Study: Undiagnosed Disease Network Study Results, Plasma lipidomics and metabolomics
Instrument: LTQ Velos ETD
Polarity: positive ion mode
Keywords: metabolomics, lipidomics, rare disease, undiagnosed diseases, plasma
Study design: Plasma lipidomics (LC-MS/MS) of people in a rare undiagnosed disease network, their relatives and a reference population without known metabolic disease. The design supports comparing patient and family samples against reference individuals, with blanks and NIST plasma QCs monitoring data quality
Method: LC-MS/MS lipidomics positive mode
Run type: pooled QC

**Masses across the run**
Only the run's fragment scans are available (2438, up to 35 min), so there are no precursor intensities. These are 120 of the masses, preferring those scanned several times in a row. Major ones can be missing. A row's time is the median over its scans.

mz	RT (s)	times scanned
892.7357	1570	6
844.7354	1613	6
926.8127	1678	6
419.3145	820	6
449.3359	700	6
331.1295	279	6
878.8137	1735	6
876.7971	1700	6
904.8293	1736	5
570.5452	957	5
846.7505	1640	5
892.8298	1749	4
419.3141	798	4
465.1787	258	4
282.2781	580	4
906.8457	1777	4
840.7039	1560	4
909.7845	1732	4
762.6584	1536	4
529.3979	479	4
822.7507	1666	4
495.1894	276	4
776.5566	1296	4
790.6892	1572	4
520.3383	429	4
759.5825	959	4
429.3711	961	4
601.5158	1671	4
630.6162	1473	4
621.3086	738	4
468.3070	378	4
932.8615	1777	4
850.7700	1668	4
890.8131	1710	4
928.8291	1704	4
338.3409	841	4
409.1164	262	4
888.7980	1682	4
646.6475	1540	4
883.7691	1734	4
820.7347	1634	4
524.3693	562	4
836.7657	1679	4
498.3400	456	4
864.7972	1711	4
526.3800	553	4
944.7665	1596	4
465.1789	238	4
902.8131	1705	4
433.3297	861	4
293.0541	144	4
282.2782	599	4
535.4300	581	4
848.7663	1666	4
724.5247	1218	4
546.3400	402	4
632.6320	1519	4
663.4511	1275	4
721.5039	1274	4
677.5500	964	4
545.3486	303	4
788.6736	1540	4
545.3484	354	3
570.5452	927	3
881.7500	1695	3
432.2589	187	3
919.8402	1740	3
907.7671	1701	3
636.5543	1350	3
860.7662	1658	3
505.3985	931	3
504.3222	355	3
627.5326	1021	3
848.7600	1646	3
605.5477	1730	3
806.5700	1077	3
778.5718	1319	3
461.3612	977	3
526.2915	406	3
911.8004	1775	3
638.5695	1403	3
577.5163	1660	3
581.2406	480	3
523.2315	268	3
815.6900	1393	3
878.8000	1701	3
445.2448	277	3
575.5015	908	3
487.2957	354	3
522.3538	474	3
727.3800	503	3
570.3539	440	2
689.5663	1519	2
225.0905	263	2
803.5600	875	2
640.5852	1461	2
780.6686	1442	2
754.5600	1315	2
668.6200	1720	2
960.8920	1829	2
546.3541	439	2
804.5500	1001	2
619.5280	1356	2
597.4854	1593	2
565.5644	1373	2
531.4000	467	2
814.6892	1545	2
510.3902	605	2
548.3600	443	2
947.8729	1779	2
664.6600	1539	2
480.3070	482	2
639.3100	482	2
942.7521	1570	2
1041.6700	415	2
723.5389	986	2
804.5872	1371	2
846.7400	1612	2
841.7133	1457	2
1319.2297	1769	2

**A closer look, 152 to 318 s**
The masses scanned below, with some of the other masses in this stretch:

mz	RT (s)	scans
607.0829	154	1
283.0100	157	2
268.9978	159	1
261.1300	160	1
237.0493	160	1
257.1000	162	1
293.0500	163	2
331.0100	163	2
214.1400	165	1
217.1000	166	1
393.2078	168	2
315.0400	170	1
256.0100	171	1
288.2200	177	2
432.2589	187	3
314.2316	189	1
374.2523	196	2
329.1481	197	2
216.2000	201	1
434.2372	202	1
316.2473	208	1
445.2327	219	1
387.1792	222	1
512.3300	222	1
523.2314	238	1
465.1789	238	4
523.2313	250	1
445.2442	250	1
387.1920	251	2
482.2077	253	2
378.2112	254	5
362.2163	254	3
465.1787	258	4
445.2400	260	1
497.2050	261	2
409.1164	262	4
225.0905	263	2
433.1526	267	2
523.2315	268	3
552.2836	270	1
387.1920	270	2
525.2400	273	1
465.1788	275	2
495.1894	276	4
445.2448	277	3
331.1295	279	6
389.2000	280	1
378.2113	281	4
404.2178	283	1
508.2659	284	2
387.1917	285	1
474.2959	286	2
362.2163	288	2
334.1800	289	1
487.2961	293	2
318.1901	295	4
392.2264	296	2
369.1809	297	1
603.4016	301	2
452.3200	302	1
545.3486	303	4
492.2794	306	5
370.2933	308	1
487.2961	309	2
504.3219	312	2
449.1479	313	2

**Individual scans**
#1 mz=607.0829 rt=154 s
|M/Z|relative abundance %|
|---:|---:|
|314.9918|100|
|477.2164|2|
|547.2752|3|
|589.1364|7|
Ranked ion formulas (unconfirmed): C26H24O15P+, score 0.09. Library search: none.

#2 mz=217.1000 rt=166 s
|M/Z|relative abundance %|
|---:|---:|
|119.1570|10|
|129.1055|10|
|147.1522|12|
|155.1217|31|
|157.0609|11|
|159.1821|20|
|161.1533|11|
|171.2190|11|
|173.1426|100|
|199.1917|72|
No confident formula. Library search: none.

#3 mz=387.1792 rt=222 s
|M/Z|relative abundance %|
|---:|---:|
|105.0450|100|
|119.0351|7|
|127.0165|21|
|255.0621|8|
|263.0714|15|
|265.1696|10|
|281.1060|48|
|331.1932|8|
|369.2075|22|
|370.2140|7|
By mass alone: 119.0351 C5H3N4+, 105.0450 C6H5N2+. No confident formula. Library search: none.

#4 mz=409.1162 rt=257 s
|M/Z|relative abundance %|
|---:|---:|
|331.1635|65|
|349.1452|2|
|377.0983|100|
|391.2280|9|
Likely metal adduct ion. This scan alone may not settle the call. Confidence 0.79.

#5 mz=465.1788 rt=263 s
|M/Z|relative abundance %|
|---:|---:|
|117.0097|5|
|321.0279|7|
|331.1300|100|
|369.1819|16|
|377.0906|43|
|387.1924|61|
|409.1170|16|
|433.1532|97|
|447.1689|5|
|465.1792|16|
Mass differences fit CH4O to 433.1532, C4H8 to 409.1170. Ranked ion formulas (unconfirmed): C20H35O8P2+, score 0.74. The first would be C20H34O8P2 as [M+H]+. Under C20H35O8P2+: fragment formulas: 447.1689 C20H33O7P2+, 433.1532 C19H31O7P2+, 409.1170 C16H27O8P2+, 377.0906 C15H23O7P2+, 369.1819 C19H30O5P+, 321.0279 C11H15O7P2+. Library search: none.

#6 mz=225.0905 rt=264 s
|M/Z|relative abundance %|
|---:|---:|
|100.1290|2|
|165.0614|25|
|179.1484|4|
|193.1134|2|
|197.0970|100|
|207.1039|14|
The ion is C15H13O2+. This scan alone may not settle the call.

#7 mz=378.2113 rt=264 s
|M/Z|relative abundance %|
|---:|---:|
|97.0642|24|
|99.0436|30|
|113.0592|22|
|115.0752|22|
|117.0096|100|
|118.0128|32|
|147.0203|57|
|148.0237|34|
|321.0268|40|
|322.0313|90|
Ion formula probably C17H32NO8+. This scan alone may not settle the call.

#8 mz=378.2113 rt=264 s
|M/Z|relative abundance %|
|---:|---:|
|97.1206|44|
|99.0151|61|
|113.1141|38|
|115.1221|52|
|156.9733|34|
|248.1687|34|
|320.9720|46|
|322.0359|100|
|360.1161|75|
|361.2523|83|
Ion formula probably C17H32NO8+. This scan alone may not settle the call. Some main peaks are unassigned, so the spectrum may be mixed.

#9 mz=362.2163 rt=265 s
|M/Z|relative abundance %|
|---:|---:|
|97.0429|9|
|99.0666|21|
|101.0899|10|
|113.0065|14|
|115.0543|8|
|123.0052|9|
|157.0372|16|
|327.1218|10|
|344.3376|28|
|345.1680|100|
The ion is C17H32NO7+. This scan alone may not settle the call.

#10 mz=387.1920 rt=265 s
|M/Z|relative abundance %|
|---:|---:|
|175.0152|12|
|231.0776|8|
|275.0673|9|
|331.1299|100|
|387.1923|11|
Mass differences fit C4H8 to 331.1299. Ranked ion formulas (unconfirmed): C19H32O6P+, score 0.46. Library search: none.

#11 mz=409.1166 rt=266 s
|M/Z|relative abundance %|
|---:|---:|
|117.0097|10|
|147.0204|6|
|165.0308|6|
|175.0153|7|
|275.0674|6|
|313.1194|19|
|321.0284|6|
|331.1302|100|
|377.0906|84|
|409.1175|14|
Likely metal adduct ion. Confidence 0.80.

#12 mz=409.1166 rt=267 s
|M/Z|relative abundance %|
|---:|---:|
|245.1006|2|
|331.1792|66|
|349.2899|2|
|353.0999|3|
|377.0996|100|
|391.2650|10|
Likely metal adduct ion. This scan alone may not settle the call. Confidence 0.79.

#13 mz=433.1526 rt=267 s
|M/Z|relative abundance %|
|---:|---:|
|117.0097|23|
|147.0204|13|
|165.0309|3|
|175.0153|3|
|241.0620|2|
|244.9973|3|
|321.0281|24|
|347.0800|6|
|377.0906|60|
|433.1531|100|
Ion formula probably C19H31O7P2+. Confidence 0.54.
Ranked candidates for C19H30O7P2 [M+H]+:
  16% CC(C)(C)c1ccc(OP2(=O)OCC3(COP(=O)(O)C3)CO2)c(C(C)(C)C)c1 (in silico)
  84% something else
Peak formulas, by exact mass:
  147.0204 C5H8O3P+
  165.0309 C5H10O4P+
  175.0153 C6H8O4P+
  244.9973 C5H11O7P2+
  321.0281 C11H15O7P2+
  347.0800 C14H21O6P2+
  377.0906 C15H23O7P2+
  433.1531 C19H31O7P2+ (precursor)

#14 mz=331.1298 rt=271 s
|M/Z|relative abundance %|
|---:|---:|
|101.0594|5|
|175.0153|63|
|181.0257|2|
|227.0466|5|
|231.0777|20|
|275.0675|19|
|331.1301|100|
Ion formula probably C15H24O6P+. Confidence 0.50.
Ranked candidates for C15H23O6P [M+H]+:
  15% CCCCOP(=O)(OCC1(CO)COC1)Oc1ccccc1 (in silico)
  85% something else
Peak formulas, by exact mass:
  101.0594 C5H9O2+
  175.0153 C6H8O4P+
  227.0466 C10H12O4P+
  231.0777 C10H16O4P+
  275.0675 C11H16O6P+
  331.1301 C15H24O6P+ (precursor)

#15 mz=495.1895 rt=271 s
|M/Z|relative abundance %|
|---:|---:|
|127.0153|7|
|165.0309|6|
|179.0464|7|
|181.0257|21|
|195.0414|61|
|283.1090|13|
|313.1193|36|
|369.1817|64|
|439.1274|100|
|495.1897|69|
Mass differences fit C4H8 to 439.1274. Ranked ion formulas (unconfirmed): C21H37O9P2+, score 0.79. The first would be C21H36O9P2 as [M+H]+. Under C21H37O9P2+: fragment formulas: 439.1274 C17H29O9P2+, 369.1817 C19H30O5P+, 313.1193 C15H22O5P+, 283.1090 C14H20O4P+, 195.0414 C6H12O5P+, 181.0257 C5H10O5P+, 179.0464 C6H12O4P+, 165.0309 C5H10O4P+, 127.0153 C2H8O4P+. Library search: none.

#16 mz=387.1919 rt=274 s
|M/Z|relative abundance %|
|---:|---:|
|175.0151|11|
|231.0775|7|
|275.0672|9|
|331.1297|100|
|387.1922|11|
Ion formula probably C22H23N6O+. May be an in-source fragment. Confidence 0.64.
Peak formulas, by exact mass:
  331.1297 C18H15N6O+
  387.1922 C22H23N6O+ (precursor)

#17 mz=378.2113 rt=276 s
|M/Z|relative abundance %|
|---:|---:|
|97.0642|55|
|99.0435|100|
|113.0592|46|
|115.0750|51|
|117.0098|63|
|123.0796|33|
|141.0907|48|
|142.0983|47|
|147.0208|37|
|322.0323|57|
Ion formula probably C17H32NO8+. This scan alone may not settle the call. Confidence 0.77.
Peak formulas, by exact mass:
  97.0642 C6H9O+
  99.0435 C5H7O2+
  113.0592 C6H9O2+
  115.0750 C6H11O2+
  123.0796 C8H11O+
  141.0907 C8H13O2+

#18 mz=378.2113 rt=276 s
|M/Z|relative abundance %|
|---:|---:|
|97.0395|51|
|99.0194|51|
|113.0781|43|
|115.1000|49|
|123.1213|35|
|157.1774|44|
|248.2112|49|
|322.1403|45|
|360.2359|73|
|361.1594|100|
Ion formula probably C17H32NO8+. This scan alone may not settle the call. Some main peaks are unassigned, so the spectrum may be mixed.

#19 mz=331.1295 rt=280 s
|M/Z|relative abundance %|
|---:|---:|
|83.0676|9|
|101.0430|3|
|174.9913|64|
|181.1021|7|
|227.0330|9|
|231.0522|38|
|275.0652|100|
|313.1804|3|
Ion formula probably C18H15N6O+. May be an in-source fragment.

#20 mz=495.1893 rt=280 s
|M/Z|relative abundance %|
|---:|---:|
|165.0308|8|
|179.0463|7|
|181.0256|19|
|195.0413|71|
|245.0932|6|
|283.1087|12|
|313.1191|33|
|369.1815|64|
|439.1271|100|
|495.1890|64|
Mass differences fit C4H8 to 439.1271. Ranked ion formulas (unconfirmed): C21H37O9P2+, score 0.84. The first would be C21H36O9P2 as [M+H]+. Under C21H37O9P2+: assigned ions: 439.1271 C17H29O9P2+, 369.1815 C19H30O5P+, 313.1191 C15H22O5P+, 283.1087 C14H20O4P+, 245.0932 C11H18O4P+, 195.0413 C6H12O5P+, 181.0256 C5H10O5P+, 179.0463 C6H12O4P+, 165.0308 C5H10O4P+. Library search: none.

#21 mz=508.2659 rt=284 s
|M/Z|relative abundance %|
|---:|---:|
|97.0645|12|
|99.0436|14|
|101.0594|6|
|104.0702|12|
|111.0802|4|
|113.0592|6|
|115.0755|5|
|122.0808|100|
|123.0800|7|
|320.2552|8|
By mass alone: 123.0800 C8H11O+, 122.0808 C4H12NO3+, 113.0592 C6H9O2+, 104.0702 C4H10NO2+, 101.0594 C5H9O2+, 99.0436 C5H7O2+, 97.0645 C6H9O+. Ranked ion formulas (unconfirmed): C23H43NO9P+, score 0.22. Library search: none.

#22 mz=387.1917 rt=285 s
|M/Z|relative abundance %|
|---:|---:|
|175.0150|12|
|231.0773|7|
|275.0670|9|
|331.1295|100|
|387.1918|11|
Mass differences fit C4H8 to 331.1295. Ranked ion formulas (unconfirmed): C19H32O6P+, score 0.60; C24H28NaO3+, score 0.10. Under C19H32O6P+: assigned product ions: 331.1295 C15H24O6P+, 275.0670 C11H16O6P+, 231.0773 C10H16O4P+, 175.0150 C6H8O4P+. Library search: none.

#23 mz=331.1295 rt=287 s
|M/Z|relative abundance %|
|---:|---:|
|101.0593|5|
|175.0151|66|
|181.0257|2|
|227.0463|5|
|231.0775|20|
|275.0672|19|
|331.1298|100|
Ion formula probably C15H24O6P+. Confidence 0.50.
Ranked candidates for C15H23O6P [M+H]+:
  15% CCCCOP(=O)(OCC1(CO)COC1)Oc1ccccc1 (in silico)
  85% something else
Peak formulas, by exact mass:
  101.0593 C5H9O2+
  175.0151 C6H8O4P+
  227.0463 C10H12O4P+
  231.0775 C10H16O4P+
  275.0672 C11H16O6P+
  331.1298 C15H24O6P+ (precursor)

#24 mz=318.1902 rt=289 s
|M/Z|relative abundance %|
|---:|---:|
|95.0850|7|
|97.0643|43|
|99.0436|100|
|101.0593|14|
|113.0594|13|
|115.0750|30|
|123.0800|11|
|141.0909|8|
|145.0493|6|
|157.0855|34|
C15H28NO6+; most likely C15H24O6 as [M+NH4]+. No structure assigned. Confidence 0.88.
Ranked candidates for C15H24O6 [M+NH4]+:
  11% CC=COC1C(C2COC(C)(C)O2)OC2OC(C)(C)OC21
  89% something else
Peak formulas, by exact mass:
  95.0850 C7H11+
  97.0643 C6H9O+
  99.0436 C5H7O2+
  101.0593 C5H9O2+
  113.0594 C6H9O2+
  115.0750 C6H11O2+
  123.0800 C8H11O+
  141.0909 C8H13O2+
  145.0493 C6H9O4+
  157.0855 C8H13O3+

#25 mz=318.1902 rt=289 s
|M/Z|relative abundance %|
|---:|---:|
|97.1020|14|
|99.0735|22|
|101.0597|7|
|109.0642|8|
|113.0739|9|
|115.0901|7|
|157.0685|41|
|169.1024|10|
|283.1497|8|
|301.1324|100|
The ion is C15H28NO6+. This scan alone may not settle the call. Some main peaks are unassigned, so the spectrum may be mixed.

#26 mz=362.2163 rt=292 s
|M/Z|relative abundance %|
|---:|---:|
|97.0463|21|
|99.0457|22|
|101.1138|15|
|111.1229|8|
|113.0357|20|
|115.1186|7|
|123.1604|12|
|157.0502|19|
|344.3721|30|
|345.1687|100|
The ion is C17H32NO7+. This scan alone may not settle the call. Some main peaks are unassigned, so the spectrum may be mixed.

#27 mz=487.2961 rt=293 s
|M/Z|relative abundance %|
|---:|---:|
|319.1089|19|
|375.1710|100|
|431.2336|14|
[M+H]+ of C29H43O4P; best candidate, uncertain: CC(C)(C)c1cc2c(c(C(C)(C)C)c1)OP(=O)(O)Oc1c(cc(C(C)(C)C)cc1C(C)(C)C)C2. Confidence 0.54. Class: Organic phosphoric acids and derivatives.
Ranked candidates for C29H43O4P [M+H]+:
  54% CC(C)(C)c1cc2c(c(C(C)(C)C)c1)OP(=O)(O)Oc1c(cc(C(C)(C)C)cc1C(C)(C)C)C2
  4% CC(C)(C)c1ccc2c(C(C)(C)C)c1Cc1c(C(C)(C)C)ccc(c1C(C)(C)C)OP(=O)(O)O2
  4% COP1(=O)Oc2c(cc(C(C)(C)C)cc2C(C)(C)C)-c2cc(C(C)(C)C)cc(C(C)(C)C)c2O1
  4% CC(C)(C)c1cc2c(c(C(C)(C)C)c1)Cc1c(cc(C(C)(C)C)cc1C(C)(C)C)OP(=O)(O)O2
  34% something else
Peak formulas, by exact mass:
  319.1089 C17H20O4P+
  375.1710 C21H28O4P+
  431.2336 C25H36O4P+

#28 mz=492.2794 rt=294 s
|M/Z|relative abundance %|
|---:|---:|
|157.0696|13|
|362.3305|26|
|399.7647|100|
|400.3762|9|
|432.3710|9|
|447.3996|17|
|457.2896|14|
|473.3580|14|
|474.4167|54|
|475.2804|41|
Ion formula probably C23H42NO10+. This scan alone may not settle the call. Some main peaks are unassigned, so the spectrum may be mixed.

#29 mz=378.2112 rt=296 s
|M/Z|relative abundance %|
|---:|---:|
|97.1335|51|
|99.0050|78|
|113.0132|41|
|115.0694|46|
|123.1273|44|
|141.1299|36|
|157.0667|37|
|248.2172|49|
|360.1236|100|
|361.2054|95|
Ion formula probably C17H32NO8+. This scan alone may not settle the call. Some main peaks are unassigned, so the spectrum may be mixed.

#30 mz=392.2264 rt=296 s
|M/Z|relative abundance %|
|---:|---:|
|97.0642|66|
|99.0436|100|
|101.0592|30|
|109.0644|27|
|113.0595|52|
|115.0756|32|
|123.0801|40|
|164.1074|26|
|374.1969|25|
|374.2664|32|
Ion formula probably C18H34NO8+. Confidence 0.80.
Peak formulas, by exact mass:
  97.0642 C6H9O+
  99.0436 C5H7O2+
  101.0592 C5H9O2+
  109.0644 C7H9O+
  113.0595 C6H9O2+
  115.0756 C6H11O2+
  123.0801 C8H11O+
  164.1074 C10H14NO+

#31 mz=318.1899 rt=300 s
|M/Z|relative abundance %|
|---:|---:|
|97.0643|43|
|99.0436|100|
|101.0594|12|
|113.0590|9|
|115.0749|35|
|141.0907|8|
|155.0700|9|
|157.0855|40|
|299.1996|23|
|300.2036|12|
C15H28NO6+; most likely C15H24O6 as [M+NH4]+. No structure assigned. Confidence 0.86.
Ranked candidates for C15H24O6 [M+NH4]+:
  11% CC=COC1C(C2COC(C)(C)O2)OC2OC(C)(C)OC21
  89% something else
Peak formulas, by exact mass:
  97.0643 C6H9O+
  99.0436 C5H7O2+
  101.0594 C5H9O2+
  113.0590 C6H9O2+
  115.0749 C6H11O2+
  141.0907 C8H13O2+
  155.0700 C8H11O3+
  157.0855 C8H13O3+

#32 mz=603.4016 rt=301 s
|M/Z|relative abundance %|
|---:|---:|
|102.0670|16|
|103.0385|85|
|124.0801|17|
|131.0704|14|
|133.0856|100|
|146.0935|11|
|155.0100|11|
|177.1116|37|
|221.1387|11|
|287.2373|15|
By mass alone: 133.0856 C6H13O3+, 131.0704 C6H11O3+, 103.0385 C4H7O3+. Commonly read as 133.0856 (polyethylene glycol unit), though other structures fit. No confident formula. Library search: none.

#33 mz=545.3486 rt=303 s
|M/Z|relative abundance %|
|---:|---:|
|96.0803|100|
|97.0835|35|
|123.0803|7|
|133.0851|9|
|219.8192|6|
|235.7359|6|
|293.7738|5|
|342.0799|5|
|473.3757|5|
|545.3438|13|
By mass alone: 133.0851 C6H13O3+, 123.0803 C8H11O+, 96.0803 C6H10N+. No confident formula. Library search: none.

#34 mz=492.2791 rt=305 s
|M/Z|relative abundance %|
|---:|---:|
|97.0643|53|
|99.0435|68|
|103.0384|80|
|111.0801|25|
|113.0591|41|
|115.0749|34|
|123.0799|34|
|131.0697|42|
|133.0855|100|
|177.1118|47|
The ion is C23H42NO10+. This scan alone may not settle the call. Confidence 0.90.
Peak formulas, by exact mass:
  97.0643 C6H9O+
  99.0435 C5H7O2+
  103.0384 C4H7O3+
  111.0801 C7H11O+
  113.0591 C6H9O2+
  115.0749 C6H11O2+
  123.0799 C8H11O+
  131.0697 C6H11O3+
  133.0855 C6H13O3+
  177.1118 C8H17O4+

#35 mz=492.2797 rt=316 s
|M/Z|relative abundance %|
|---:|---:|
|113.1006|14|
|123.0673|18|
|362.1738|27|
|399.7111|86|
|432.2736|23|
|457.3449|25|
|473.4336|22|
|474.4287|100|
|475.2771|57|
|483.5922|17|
The ion is C23H42NO10+. This scan alone may not settle the call.

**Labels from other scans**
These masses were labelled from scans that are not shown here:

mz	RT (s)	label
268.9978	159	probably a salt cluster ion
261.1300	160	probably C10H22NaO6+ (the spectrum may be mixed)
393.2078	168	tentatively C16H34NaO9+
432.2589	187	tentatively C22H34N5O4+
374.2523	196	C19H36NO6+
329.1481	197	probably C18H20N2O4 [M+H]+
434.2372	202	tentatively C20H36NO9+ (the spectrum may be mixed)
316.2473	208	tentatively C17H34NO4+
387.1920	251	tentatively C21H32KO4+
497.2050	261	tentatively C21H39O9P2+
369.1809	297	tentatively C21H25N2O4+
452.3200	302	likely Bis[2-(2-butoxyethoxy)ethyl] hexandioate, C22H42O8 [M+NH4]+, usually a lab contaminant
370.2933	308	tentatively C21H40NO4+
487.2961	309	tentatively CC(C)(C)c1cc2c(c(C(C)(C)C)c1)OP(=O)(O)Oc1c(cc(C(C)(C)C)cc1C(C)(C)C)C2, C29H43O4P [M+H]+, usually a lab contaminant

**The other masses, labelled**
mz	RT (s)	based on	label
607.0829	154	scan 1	unlabelled
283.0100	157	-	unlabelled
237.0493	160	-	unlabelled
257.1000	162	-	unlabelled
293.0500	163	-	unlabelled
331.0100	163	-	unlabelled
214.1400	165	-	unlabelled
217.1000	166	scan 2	unlabelled
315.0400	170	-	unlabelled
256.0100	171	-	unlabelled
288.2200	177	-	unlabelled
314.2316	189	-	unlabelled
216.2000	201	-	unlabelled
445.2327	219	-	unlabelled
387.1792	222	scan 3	unlabelled
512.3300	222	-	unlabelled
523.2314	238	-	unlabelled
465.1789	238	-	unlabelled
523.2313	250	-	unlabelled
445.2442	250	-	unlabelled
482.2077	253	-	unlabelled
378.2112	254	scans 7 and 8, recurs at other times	tentatively C17H32NO8+ (perhaps background, or a peak's tail)
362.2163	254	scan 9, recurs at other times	probably C17H32NO7+ (perhaps background, or a peak's tail)
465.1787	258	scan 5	unlabelled
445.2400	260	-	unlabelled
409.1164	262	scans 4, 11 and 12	probably a metal adduct ion
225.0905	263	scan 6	probably C15H13O2+
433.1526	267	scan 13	tentatively C19H31O7P2+
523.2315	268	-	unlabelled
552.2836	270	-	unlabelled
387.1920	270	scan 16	tentatively C22H23N6O+
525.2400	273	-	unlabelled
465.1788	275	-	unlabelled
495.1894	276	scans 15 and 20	unlabelled
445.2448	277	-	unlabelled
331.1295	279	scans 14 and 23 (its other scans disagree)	tentatively C15H24O6P+
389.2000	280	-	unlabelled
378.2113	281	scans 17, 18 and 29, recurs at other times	tentatively C17H32NO8+ (perhaps background, or a peak's tail)
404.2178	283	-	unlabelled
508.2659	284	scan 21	unlabelled
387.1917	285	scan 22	unlabelled
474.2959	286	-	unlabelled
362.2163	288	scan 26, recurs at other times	probably C17H32NO7+ (the spectrum may be mixed) (perhaps background, or a peak's tail)
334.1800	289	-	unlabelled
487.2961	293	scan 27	tentatively CC(C)(C)c1cc2c(c(C(C)(C)C)c1)OP(=O)(O)Oc1c(cc(C(C)(C)C)cc1C(C)(C)C)C2, C29H43O4P [M+H]+, usually a lab contaminant
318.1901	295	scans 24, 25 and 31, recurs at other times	probably C15H24O6 [M+NH4]+ (perhaps background, or a peak's tail)
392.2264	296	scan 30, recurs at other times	tentatively C18H34NO8+ (perhaps background, or a peak's tail)
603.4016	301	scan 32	unlabelled
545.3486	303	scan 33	unlabelled
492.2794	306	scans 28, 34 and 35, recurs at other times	tentatively C23H42NO10+ (the spectrum may be mixed) (perhaps background, or a peak's tail)
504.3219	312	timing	probably [M+NH4]+ of the molecule that gives 487.2961 (C29H43O4P), usually a lab contaminant
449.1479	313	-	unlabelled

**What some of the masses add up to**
- At 309 s, 2 masses probably come from one molecule, tentatively CC(C)(C)c1cc2c(c(C(C)(C)C)c1)OP(=O)(O)Oc1c(cc(C(C)(C)C)cc1C(C)(C)C)C2 (C29H43O4P), usually a lab contaminant: 487.2961 [M+H]+ and 504.3219 [M+NH4]+.